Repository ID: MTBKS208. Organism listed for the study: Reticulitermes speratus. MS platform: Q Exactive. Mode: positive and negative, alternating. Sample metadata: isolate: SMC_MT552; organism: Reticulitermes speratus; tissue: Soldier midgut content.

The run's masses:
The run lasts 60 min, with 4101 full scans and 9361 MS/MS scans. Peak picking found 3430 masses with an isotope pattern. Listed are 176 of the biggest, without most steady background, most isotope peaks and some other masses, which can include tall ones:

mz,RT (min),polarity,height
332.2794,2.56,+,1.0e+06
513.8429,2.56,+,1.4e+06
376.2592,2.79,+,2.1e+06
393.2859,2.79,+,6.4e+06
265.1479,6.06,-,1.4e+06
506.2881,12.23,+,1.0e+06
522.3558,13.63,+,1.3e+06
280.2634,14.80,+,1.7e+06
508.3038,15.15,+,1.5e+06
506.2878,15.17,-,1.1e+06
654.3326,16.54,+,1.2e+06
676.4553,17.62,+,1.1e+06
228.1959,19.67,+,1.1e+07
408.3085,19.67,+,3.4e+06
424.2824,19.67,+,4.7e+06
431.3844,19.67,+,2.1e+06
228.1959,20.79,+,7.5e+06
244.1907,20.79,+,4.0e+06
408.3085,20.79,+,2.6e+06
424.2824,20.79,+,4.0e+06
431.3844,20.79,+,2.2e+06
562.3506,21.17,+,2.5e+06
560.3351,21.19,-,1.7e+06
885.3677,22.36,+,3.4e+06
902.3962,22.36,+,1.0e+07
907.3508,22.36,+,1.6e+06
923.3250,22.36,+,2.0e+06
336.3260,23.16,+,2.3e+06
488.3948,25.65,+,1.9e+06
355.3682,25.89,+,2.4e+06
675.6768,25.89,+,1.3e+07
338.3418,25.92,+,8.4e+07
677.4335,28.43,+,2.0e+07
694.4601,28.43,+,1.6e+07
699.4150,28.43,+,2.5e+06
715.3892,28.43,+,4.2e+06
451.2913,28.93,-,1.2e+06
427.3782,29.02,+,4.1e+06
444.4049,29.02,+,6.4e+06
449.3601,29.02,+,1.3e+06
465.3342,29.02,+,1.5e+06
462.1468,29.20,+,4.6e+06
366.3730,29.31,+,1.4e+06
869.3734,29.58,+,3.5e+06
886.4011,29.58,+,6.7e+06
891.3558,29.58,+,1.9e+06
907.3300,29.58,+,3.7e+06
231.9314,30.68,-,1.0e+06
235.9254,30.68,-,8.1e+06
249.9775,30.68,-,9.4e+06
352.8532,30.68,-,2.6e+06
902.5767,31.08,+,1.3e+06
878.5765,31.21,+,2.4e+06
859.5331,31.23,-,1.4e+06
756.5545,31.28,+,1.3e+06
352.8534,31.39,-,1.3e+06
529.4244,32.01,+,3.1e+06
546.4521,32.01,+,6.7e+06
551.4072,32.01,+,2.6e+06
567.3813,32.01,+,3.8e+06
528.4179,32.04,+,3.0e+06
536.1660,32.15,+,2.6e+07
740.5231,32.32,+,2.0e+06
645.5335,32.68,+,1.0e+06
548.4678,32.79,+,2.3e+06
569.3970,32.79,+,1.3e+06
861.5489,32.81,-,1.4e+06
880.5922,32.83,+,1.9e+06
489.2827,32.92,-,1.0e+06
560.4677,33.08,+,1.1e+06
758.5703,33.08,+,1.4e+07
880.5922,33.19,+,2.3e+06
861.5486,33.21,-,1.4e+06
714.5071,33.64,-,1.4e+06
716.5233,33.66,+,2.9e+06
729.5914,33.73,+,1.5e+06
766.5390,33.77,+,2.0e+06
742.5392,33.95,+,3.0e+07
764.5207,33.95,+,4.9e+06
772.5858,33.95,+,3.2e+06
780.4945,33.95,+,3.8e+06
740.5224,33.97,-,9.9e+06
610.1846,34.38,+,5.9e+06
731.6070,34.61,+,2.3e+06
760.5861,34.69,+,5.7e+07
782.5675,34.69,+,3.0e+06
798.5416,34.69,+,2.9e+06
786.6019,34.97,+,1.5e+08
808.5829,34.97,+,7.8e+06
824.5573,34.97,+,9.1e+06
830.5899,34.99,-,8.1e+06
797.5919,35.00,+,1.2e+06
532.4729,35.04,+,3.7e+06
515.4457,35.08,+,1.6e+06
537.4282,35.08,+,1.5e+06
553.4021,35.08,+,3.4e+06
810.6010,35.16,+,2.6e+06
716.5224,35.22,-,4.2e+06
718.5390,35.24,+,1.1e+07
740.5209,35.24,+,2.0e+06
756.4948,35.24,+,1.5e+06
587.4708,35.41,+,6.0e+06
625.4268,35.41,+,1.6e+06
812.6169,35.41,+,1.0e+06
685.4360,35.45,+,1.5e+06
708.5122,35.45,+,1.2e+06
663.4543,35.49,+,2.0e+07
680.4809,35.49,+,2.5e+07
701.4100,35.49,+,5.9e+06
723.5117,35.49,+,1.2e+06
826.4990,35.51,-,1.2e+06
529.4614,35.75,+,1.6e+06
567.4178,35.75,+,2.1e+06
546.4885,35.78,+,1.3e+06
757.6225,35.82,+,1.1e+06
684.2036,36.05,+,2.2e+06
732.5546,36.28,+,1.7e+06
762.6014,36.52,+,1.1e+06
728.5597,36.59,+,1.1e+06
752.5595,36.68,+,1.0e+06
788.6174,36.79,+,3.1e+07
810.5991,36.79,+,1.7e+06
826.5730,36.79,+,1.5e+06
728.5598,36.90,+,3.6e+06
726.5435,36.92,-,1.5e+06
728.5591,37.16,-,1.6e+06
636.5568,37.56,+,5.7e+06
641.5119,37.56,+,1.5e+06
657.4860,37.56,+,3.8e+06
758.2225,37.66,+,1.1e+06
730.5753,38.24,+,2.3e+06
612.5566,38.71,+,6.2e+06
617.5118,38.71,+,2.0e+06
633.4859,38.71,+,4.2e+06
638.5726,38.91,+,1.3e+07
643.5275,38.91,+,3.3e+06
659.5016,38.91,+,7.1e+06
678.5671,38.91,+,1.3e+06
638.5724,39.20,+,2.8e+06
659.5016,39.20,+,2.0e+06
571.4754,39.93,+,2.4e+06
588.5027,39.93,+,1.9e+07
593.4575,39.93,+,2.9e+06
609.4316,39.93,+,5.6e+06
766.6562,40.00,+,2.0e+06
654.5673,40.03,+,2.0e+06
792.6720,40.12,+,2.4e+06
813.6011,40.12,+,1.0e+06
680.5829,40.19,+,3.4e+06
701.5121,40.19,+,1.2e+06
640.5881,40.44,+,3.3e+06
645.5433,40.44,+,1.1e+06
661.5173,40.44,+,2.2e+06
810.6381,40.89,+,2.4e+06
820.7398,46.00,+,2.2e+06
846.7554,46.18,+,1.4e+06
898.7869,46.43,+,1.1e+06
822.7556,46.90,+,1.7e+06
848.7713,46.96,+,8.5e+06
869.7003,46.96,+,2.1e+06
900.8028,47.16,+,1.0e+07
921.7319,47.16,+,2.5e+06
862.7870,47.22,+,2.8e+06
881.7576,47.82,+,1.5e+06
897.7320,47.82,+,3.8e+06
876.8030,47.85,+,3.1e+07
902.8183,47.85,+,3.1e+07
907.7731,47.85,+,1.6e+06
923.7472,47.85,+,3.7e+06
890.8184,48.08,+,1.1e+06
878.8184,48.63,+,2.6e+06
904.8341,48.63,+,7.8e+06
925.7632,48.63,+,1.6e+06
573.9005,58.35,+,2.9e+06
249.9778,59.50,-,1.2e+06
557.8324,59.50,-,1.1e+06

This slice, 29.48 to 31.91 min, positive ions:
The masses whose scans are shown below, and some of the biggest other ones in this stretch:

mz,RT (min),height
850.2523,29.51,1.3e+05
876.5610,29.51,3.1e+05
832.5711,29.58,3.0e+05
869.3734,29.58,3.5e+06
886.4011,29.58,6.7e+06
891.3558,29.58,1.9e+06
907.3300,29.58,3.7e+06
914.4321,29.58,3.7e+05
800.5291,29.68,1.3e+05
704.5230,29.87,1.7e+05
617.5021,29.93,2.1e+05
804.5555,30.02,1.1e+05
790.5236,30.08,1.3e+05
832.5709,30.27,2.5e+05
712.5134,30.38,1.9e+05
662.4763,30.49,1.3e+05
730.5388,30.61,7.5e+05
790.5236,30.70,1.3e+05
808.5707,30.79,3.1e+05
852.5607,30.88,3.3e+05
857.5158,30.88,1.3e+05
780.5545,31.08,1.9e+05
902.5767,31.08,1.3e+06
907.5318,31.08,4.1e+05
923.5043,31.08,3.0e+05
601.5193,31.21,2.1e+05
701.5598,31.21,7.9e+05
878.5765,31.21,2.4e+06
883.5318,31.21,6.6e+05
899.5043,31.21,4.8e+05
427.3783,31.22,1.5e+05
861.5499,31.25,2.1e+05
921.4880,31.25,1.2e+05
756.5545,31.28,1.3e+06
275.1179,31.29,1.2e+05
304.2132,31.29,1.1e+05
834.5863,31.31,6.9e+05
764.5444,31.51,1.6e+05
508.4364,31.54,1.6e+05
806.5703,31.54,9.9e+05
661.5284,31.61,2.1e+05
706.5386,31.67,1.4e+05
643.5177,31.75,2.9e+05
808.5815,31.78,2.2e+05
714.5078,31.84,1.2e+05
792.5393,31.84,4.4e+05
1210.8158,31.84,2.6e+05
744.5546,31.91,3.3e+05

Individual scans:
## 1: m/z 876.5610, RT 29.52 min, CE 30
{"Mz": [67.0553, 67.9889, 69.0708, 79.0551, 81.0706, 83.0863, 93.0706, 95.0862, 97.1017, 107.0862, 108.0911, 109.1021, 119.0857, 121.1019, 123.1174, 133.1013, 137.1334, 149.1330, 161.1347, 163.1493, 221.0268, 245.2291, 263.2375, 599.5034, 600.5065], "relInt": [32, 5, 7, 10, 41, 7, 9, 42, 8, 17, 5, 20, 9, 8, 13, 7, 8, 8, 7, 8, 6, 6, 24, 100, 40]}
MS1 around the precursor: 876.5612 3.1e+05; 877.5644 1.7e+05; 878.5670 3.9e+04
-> [M+NH4]+ of PI 36:4, C45H79O13P (rule-based lipid annotation).
Peak assignments: 67.0553 C5H7+; 69.0708 C5H9+; 79.0551 C6H7+; 81.0706 C6H9+; 83.0863 C6H11+; 93.0706 C7H9+; 95.0862 C7H11+; 97.1017 C7H13+; 107.0862 C8H11+; 109.1021 C8H13+; 119.0857 C9H11+; 121.1019 C9H13+; 123.1174 C9H15+; 133.1013 C10H13+; 137.1334 C10H17+; 149.1330 C11H17+; 163.1493 C12H19+; 263.2375 C18H31O+

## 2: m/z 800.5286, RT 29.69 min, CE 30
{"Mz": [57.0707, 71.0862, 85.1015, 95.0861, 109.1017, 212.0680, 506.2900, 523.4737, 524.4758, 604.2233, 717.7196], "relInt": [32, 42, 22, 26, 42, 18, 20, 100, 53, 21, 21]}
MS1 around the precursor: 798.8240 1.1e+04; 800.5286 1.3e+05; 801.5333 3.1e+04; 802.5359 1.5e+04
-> PI 30:0, C39H75O13P, [M+NH4]+; phosphatidylinositol by its class-specific fragments.
Peak assignments: 57.0707 C4H9+; 71.0862 C5H11+; 85.1015 C6H13+; 95.0861 C7H11+; 109.1017 C8H13+; 212.0680 C6H15NO5P+; 523.4737 C33H63O4+

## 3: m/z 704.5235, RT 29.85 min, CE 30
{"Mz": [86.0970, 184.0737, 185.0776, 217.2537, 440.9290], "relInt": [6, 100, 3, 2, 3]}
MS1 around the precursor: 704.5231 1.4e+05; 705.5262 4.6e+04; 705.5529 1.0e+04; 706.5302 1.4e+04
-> Level 3: PC 30:1 | C38H74NO8P | [M+H]+.
Peak assignments: 86.0970 C5H12N+; 184.0737 C5H15NO4P+

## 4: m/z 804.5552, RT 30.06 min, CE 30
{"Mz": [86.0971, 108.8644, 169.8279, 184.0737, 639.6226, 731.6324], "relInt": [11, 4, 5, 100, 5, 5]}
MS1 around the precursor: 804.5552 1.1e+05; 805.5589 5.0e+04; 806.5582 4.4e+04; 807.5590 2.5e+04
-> [M+H]+ of PC 38:7, C46H78NO8P (rule-based lipid annotation).
Peak assignments: 86.0971 C5H12N+; 184.0737 C5H15NO4P+

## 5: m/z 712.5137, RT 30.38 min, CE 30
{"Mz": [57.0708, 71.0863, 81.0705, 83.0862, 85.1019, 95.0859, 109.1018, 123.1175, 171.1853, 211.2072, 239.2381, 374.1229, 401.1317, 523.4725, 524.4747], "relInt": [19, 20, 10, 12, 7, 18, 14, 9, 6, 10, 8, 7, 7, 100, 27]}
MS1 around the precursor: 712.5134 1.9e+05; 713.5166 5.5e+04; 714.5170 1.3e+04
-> Lipid: PG 30:0 (C36H71O10P, [M+NH4]+).
Peak assignments: 57.0708 C4H9+; 71.0863 C5H11+; 81.0705 C6H9+; 83.0862 C6H11+; 85.1019 C6H13+; 95.0859 C7H11+; 109.1018 C8H13+; 123.1175 C9H15+; 211.2072 C14H27O+; 239.2381 C16H31O+; 523.4725 C33H63O4+

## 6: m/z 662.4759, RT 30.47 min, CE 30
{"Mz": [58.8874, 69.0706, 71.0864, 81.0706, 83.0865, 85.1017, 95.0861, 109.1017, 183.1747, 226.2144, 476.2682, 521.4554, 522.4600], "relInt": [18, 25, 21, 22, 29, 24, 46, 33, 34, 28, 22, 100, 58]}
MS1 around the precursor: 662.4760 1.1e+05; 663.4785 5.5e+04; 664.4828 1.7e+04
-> phosphatidylethanolamine; PE 30:1; C35H68NO8P; [M+H]+.
Peak assignments: 69.0706 C5H9+; 71.0864 C5H11+; 81.0706 C6H9+; 83.0865 C6H11+; 85.1017 C6H13+; 95.0861 C7H11+; 109.1017 C8H13+; 183.1747 C12H23O+

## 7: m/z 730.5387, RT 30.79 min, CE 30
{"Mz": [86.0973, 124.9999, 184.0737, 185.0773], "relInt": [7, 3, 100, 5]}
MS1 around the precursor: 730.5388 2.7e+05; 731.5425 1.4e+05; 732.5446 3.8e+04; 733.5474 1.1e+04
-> phosphatidylcholine; PC 32:2; C40H76NO8P; [M+H]+.
Peak assignments: 86.0973 C5H12N+; 184.0737 C5H15NO4P+

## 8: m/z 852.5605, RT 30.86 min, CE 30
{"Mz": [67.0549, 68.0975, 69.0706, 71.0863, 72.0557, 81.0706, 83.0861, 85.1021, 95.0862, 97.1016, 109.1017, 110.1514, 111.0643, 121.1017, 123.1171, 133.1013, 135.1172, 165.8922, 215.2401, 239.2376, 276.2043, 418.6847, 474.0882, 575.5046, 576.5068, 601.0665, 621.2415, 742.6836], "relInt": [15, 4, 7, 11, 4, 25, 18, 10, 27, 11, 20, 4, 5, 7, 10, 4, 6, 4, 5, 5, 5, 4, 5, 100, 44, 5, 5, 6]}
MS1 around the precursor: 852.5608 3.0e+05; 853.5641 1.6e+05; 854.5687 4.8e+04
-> Level 3: PI 34:2 | C43H79O13P | [M+NH4]+.
Peak assignments: 67.0549 C5H7+; 69.0706 C5H9+; 71.0863 C5H11+; 81.0706 C6H9+; 83.0861 C6H11+; 85.1021 C6H13+; 95.0862 C7H11+; 97.1016 C7H13+; 109.1017 C8H13+; 121.1017 C9H13+; 123.1171 C9H15+; 135.1172 C10H15+; 239.2376 C16H31O+; 575.5046 C37H67O4+

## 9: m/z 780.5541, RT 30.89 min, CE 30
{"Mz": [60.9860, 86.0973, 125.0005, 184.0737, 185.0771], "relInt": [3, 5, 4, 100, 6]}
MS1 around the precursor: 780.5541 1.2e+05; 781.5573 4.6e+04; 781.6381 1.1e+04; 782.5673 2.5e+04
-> Lipid: PC 36:5 (C44H78NO8P, [M+H]+).
Peak assignments: 86.0973 C5H12N+; 125.0005 C2H6O4P+; 184.0737 C5H15NO4P+

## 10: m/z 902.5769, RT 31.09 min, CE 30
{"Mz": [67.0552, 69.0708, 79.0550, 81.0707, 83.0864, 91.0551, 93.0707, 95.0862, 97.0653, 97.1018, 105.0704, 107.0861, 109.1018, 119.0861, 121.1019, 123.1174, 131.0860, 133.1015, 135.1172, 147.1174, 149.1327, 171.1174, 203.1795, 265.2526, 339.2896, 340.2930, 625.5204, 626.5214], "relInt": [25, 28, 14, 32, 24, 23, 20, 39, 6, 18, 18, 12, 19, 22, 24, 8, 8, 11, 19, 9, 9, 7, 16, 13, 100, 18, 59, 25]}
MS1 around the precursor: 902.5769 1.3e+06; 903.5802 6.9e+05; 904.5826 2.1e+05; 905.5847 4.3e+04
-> The ion is C47H85NO13P+. Confidence 0.96. Class: Glycerophospholipids.
Peak assignments: 67.0552 C5H7+; 69.0708 C5H9+; 79.0550 C6H7+; 81.0707 C6H9+; 83.0864 C6H11+; 91.0551 C7H7+; 93.0707 C7H9+; 95.0862 C7H11+; 97.0653 C6H9O+; 97.1018 C7H13+; 105.0704 C8H9+; 107.0861 C8H11+; 109.1018 C8H13+; 119.0861 C9H11+; 121.1019 C9H13+; 123.1174 C9H15+; 131.0860 C10H11+; 133.1015 C10H13+; 135.1172 C10H15+; 147.1174 C11H15+; 149.1327 C11H17+; 171.1174 C13H15+; 203.1795 C15H23+; 265.2526 C18H33O+; 339.2896 C21H39O3+

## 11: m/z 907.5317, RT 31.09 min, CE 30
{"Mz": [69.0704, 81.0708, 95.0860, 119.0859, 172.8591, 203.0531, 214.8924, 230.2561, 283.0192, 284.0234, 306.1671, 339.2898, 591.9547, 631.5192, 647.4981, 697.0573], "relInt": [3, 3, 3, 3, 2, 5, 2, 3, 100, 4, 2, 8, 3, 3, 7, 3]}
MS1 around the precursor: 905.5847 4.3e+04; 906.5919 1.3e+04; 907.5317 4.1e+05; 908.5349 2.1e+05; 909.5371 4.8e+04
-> Comes out with scan 10, and together they fit one molecule, C47H81O13P, as [M+NH4]+ there and [M+Na]+ here. So this ion is probably C47H81NaO13P+.
Peak assignments: 203.0531 C6H12NaO6+; 283.0192 C6H13NaO9P+; 339.2898 C21H39O3+

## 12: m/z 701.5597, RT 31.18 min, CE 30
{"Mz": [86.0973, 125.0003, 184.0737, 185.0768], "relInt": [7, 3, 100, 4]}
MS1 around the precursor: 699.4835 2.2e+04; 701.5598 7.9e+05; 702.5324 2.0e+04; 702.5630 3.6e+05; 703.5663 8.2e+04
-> Lipid: SM 34:2;O2 (C39H77N2O6P, [M+H]+).
Peak assignments: 86.0973 C5H12N+; 184.0737 C5H15NO4P+

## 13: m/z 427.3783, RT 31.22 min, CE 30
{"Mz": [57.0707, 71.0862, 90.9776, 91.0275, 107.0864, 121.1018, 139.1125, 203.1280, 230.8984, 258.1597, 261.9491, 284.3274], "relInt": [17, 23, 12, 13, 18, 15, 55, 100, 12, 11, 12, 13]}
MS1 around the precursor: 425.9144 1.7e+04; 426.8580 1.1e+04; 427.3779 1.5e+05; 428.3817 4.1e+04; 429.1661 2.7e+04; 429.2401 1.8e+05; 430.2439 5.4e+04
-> Ion C26H51O4+, likely [M+H]+ of C26H50O4; structure open. Confidence 0.95. Class: Fatty Acyls.
Peak assignments: 57.0707 C4H9+; 71.0862 C5H11+; 107.0864 C8H11+; 121.1018 C9H13+; 139.1125 C9H15O+; 203.1280 C10H19O4+

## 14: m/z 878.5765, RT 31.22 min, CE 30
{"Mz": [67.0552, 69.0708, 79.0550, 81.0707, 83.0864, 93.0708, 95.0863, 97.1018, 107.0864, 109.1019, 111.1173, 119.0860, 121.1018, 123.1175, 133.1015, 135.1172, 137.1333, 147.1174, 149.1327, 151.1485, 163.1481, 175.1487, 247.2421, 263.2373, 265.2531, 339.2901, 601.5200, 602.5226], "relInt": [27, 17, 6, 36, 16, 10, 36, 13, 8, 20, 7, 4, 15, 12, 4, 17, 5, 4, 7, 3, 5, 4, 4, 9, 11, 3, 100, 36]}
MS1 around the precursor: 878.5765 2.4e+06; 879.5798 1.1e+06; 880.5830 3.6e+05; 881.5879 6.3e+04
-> Lipid: PI 36:3 (C45H81O13P, [M+NH4]+).
Peak assignments: 67.0552 C5H7+; 69.0708 C5H9+; 79.0550 C6H7+; 81.0707 C6H9+; 83.0864 C6H11+; 93.0708 C7H9+; 95.0863 C7H11+; 97.1018 C7H13+; 107.0864 C8H11+; 109.1019 C8H13+; 111.1173 C8H15+; 121.1018 C9H13+; 123.1175 C9H15+; 135.1172 C10H15+; 137.1333 C10H17+; 147.1174 C11H15+; 149.1327 C11H17+; 163.1481 C12H19+; 175.1487 C13H19+; 247.2421 C18H31+; 263.2373 C18H31O+; 265.2531 C18H33O+; 601.5200 C39H69O4+

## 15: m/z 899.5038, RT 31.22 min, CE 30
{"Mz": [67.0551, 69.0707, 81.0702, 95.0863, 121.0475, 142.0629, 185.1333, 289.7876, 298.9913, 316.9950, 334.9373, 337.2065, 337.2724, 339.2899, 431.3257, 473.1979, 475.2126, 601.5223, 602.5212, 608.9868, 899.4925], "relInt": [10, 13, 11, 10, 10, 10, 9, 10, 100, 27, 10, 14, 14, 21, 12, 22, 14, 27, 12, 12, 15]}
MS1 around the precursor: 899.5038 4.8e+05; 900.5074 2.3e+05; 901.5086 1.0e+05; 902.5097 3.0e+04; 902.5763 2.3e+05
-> Elutes with scan 14, and the two masses fit one molecule, C45H81O13P, as [M+NH4]+ there and [M+K]+ here. That would make the ion C45H81KO13P+.

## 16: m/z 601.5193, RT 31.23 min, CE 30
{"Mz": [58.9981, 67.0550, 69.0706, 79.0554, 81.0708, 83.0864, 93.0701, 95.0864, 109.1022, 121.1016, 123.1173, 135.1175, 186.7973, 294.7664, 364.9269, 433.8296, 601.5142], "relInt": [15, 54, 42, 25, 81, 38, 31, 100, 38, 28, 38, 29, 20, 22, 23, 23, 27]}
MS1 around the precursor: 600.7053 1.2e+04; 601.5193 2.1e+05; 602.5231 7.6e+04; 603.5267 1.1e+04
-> Elutes with scan 14, which has this ion among its fragments, so it may be a piece broken off in the ion source. From this scan alone: Ion C39H69O4+, likely [M+H-H2O]+ of C39H70O5; structure open. Confidence 0.86. Class: Glycerolipids.
Peak assignments: 67.0550 C5H7+; 69.0706 C5H9+; 79.0554 C6H7+; 81.0708 C6H9+; 83.0864 C6H11+; 93.0701 C7H9+; 95.0864 C7H11+; 109.1022 C8H13+; 121.1016 C9H13+; 123.1173 C9H15+; 135.1175 C10H15+; 601.5142 C39H69O4+ (precursor)

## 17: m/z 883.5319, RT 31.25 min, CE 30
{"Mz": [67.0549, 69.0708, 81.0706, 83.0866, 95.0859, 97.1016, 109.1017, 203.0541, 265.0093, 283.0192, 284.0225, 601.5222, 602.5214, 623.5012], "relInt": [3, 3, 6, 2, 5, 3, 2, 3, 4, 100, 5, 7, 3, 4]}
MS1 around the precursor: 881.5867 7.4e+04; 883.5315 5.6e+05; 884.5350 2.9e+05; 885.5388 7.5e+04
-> Appears at about the same time as scan 14, and together they fit one molecule, C45H81O13P, as [M+NH4]+ there and [M+Na]+ here. [M+Na]+ of PI 36:3, C45H81O13P. Confidence 0.96.
Peak assignments: 81.0706 C6H9+; 95.0859 C7H11+; 265.0093 C6H11NaO8P+; 283.0192 C6H13NaO9P+; 601.5222 C39H69O4+

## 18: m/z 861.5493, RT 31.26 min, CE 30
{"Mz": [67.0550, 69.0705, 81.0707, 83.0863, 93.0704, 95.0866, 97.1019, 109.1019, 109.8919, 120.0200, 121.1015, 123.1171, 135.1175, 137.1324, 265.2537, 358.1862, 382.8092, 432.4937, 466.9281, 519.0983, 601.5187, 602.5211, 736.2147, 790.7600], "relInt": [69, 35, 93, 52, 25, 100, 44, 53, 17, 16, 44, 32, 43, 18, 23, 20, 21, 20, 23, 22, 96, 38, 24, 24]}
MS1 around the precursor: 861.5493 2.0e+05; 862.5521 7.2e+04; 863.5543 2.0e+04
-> Elutes with scan 14, and the two masses fit one molecule, C45H81O13P, as [M+NH4]+ there and [M+H]+ here. So this ion is probably C45H82O13P+.
Peak assignments: 67.0550 C5H7+; 69.0705 C5H9+; 81.0707 C6H9+; 83.0863 C6H11+; 93.0704 C7H9+; 95.0866 C7H11+; 97.1019 C7H13+; 109.1019 C8H13+; 120.0200 C7H4O2+•; 121.1015 C9H13+; 123.1171 C9H15+; 135.1175 C10H15+; 137.1324 C10H17+; 265.2537 C18H33O+

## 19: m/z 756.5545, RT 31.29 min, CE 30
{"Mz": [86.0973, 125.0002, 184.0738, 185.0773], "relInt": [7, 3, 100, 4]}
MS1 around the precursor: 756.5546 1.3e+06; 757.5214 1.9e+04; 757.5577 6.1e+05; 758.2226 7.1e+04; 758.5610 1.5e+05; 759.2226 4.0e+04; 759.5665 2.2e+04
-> [M+H]+ of PC 34:3, C42H78NO8P (rule-based lipid annotation).
Peak assignments: 86.0973 C5H12N+; 184.0738 C5H15NO4P+

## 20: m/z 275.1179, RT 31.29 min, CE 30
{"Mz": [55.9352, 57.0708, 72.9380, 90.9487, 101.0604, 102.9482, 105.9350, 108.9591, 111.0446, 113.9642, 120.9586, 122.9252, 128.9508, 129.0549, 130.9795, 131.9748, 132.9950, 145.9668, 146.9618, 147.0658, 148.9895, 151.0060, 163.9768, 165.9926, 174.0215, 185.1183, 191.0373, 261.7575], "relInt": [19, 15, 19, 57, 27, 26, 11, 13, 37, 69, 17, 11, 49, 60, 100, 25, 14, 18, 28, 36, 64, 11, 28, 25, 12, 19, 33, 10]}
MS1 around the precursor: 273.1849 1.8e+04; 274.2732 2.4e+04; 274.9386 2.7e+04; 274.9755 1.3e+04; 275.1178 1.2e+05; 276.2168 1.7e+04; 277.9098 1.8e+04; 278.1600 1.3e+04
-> Reads as iron adduct ion (FeC11H25NO3+). Confidence 0.91.

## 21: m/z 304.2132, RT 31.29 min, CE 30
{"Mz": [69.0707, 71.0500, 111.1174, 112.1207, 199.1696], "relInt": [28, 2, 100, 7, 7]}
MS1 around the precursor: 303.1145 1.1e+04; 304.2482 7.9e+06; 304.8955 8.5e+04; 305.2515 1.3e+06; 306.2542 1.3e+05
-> No confident formula. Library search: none. The spectrum may be mixed.

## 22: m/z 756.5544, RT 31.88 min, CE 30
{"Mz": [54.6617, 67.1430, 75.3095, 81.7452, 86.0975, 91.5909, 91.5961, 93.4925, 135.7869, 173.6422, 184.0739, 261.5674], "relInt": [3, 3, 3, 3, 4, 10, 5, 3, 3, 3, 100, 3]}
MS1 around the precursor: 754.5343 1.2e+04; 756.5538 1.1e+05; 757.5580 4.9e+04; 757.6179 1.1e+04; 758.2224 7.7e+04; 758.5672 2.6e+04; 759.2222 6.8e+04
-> Ion C42H79NO8P+, likely [M+H]+ of C42H78NO8P; structure open. Confidence 0.95. Class: Glycerophospholipids.
Peak assignments: 86.0975 C5H12N+; 184.0739 C5H15NO4P+

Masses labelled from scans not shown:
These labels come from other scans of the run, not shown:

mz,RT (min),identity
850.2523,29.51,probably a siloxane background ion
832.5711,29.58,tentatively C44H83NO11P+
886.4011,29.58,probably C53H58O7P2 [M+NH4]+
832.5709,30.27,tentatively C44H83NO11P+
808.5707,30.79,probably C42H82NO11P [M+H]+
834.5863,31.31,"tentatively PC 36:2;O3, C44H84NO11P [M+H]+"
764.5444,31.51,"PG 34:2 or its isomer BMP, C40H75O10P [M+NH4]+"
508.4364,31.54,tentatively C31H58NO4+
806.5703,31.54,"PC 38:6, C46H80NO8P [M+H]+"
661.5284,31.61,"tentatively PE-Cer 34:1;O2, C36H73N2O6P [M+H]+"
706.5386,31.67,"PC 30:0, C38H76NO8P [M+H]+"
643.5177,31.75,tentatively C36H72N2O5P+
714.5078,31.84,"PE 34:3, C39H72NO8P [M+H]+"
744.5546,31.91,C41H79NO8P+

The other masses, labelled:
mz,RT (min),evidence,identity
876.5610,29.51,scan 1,"PI 36:4, C45H79O13P [M+NH4]+"
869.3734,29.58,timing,probably [M+H]+ of the molecule that gives 886.4011 (C53H58O7P2)
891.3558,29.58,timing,probably [M+Na]+ of the molecule that gives 886.4011 (C53H58O7P2)
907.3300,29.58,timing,probably [M+K]+ of the molecule that gives 886.4011 (C53H58O7P2)
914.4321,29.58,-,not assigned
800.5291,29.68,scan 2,"PI 30:0, C39H75O13P [M+NH4]+"
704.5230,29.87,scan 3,"PC 30:1, C38H74NO8P [M+H]+"
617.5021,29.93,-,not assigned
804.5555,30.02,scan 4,"PC 38:7, C46H78NO8P [M+H]+"
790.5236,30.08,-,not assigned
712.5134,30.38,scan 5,"PG 30:0 or its isomer BMP, C36H71O10P [M+NH4]+"
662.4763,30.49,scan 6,"PE 30:1, C35H68NO8P [M+H]+"
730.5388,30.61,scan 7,"PC 32:2, C40H76NO8P [M+H]+"
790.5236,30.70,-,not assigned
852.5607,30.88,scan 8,"PI 34:2, C43H79O13P [M+NH4]+"
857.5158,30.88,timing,probably [M+Na]+ of the molecule that gives 852.5607 (PI 34:2)
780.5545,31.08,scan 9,"PC 36:5, C44H78NO8P [M+H]+"
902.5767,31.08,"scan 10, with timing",probably [M+NH4]+ of the molecule that gives 907.5318 (C47H81O13P)
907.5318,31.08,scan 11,probably C47H81O13P [M+Na]+
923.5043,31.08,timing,probably [M+K]+ of the molecule that gives 907.5318 (C47H81O13P)
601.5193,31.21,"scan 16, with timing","C39H69O4+, probably an in-source fragment of the molecule that gives 878.5765 (PI 36:3)"
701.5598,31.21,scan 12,"SM 34:2;O2, C39H77N2O6P [M+H]+"
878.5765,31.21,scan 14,"PI 36:3, C45H81O13P [M+NH4]+"
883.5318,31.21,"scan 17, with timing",probably [M+Na]+ of the molecule that gives 878.5765 (PI 36:3)
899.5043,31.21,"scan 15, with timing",probably [M+K]+ of the molecule that gives 878.5765 (PI 36:3)
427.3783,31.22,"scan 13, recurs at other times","probably C26H50O4 [M+H]+ (perhaps background, or a peak's tail)"
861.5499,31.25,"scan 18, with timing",probably [M+H]+ of the molecule that gives 878.5765 (PI 36:3)
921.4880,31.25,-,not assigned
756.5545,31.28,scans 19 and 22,"PC 34:3, C42H78NO8P [M+H]+"
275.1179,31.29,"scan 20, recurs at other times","probably an iron adduct ion (perhaps background, or a peak's tail)"
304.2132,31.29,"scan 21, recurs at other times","not assigned (perhaps background, or a peak's tail)"
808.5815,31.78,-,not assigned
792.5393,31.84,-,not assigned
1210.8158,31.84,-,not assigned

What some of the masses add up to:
- At 29.58 min, 4 masses probably come from one molecule, C53H58O7P2: 886.4011 [M+NH4]+, 869.3734 [M+H]+, 891.3558 [M+Na]+ and 907.3300 [M+K]+.
- At 30.88 min, 2 masses probably come from one molecule, PI 34:2 (C43H79O13P): 852.5607 [M+NH4]+ and 857.5158 [M+Na]+.
- At 31.08 min, 3 masses probably come from one molecule, C47H81O13P: 907.5318 [M+Na]+, 902.5767 [M+NH4]+ and 923.5043 [M+K]+.
- At 31.21 min, 5 masses probably come from one molecule, PI 36:3 (C45H81O13P): 878.5765 [M+NH4]+, 861.5499 [M+H]+, 883.5318 [M+Na]+, 899.5043 [M+K]+ and 601.5193 fragment.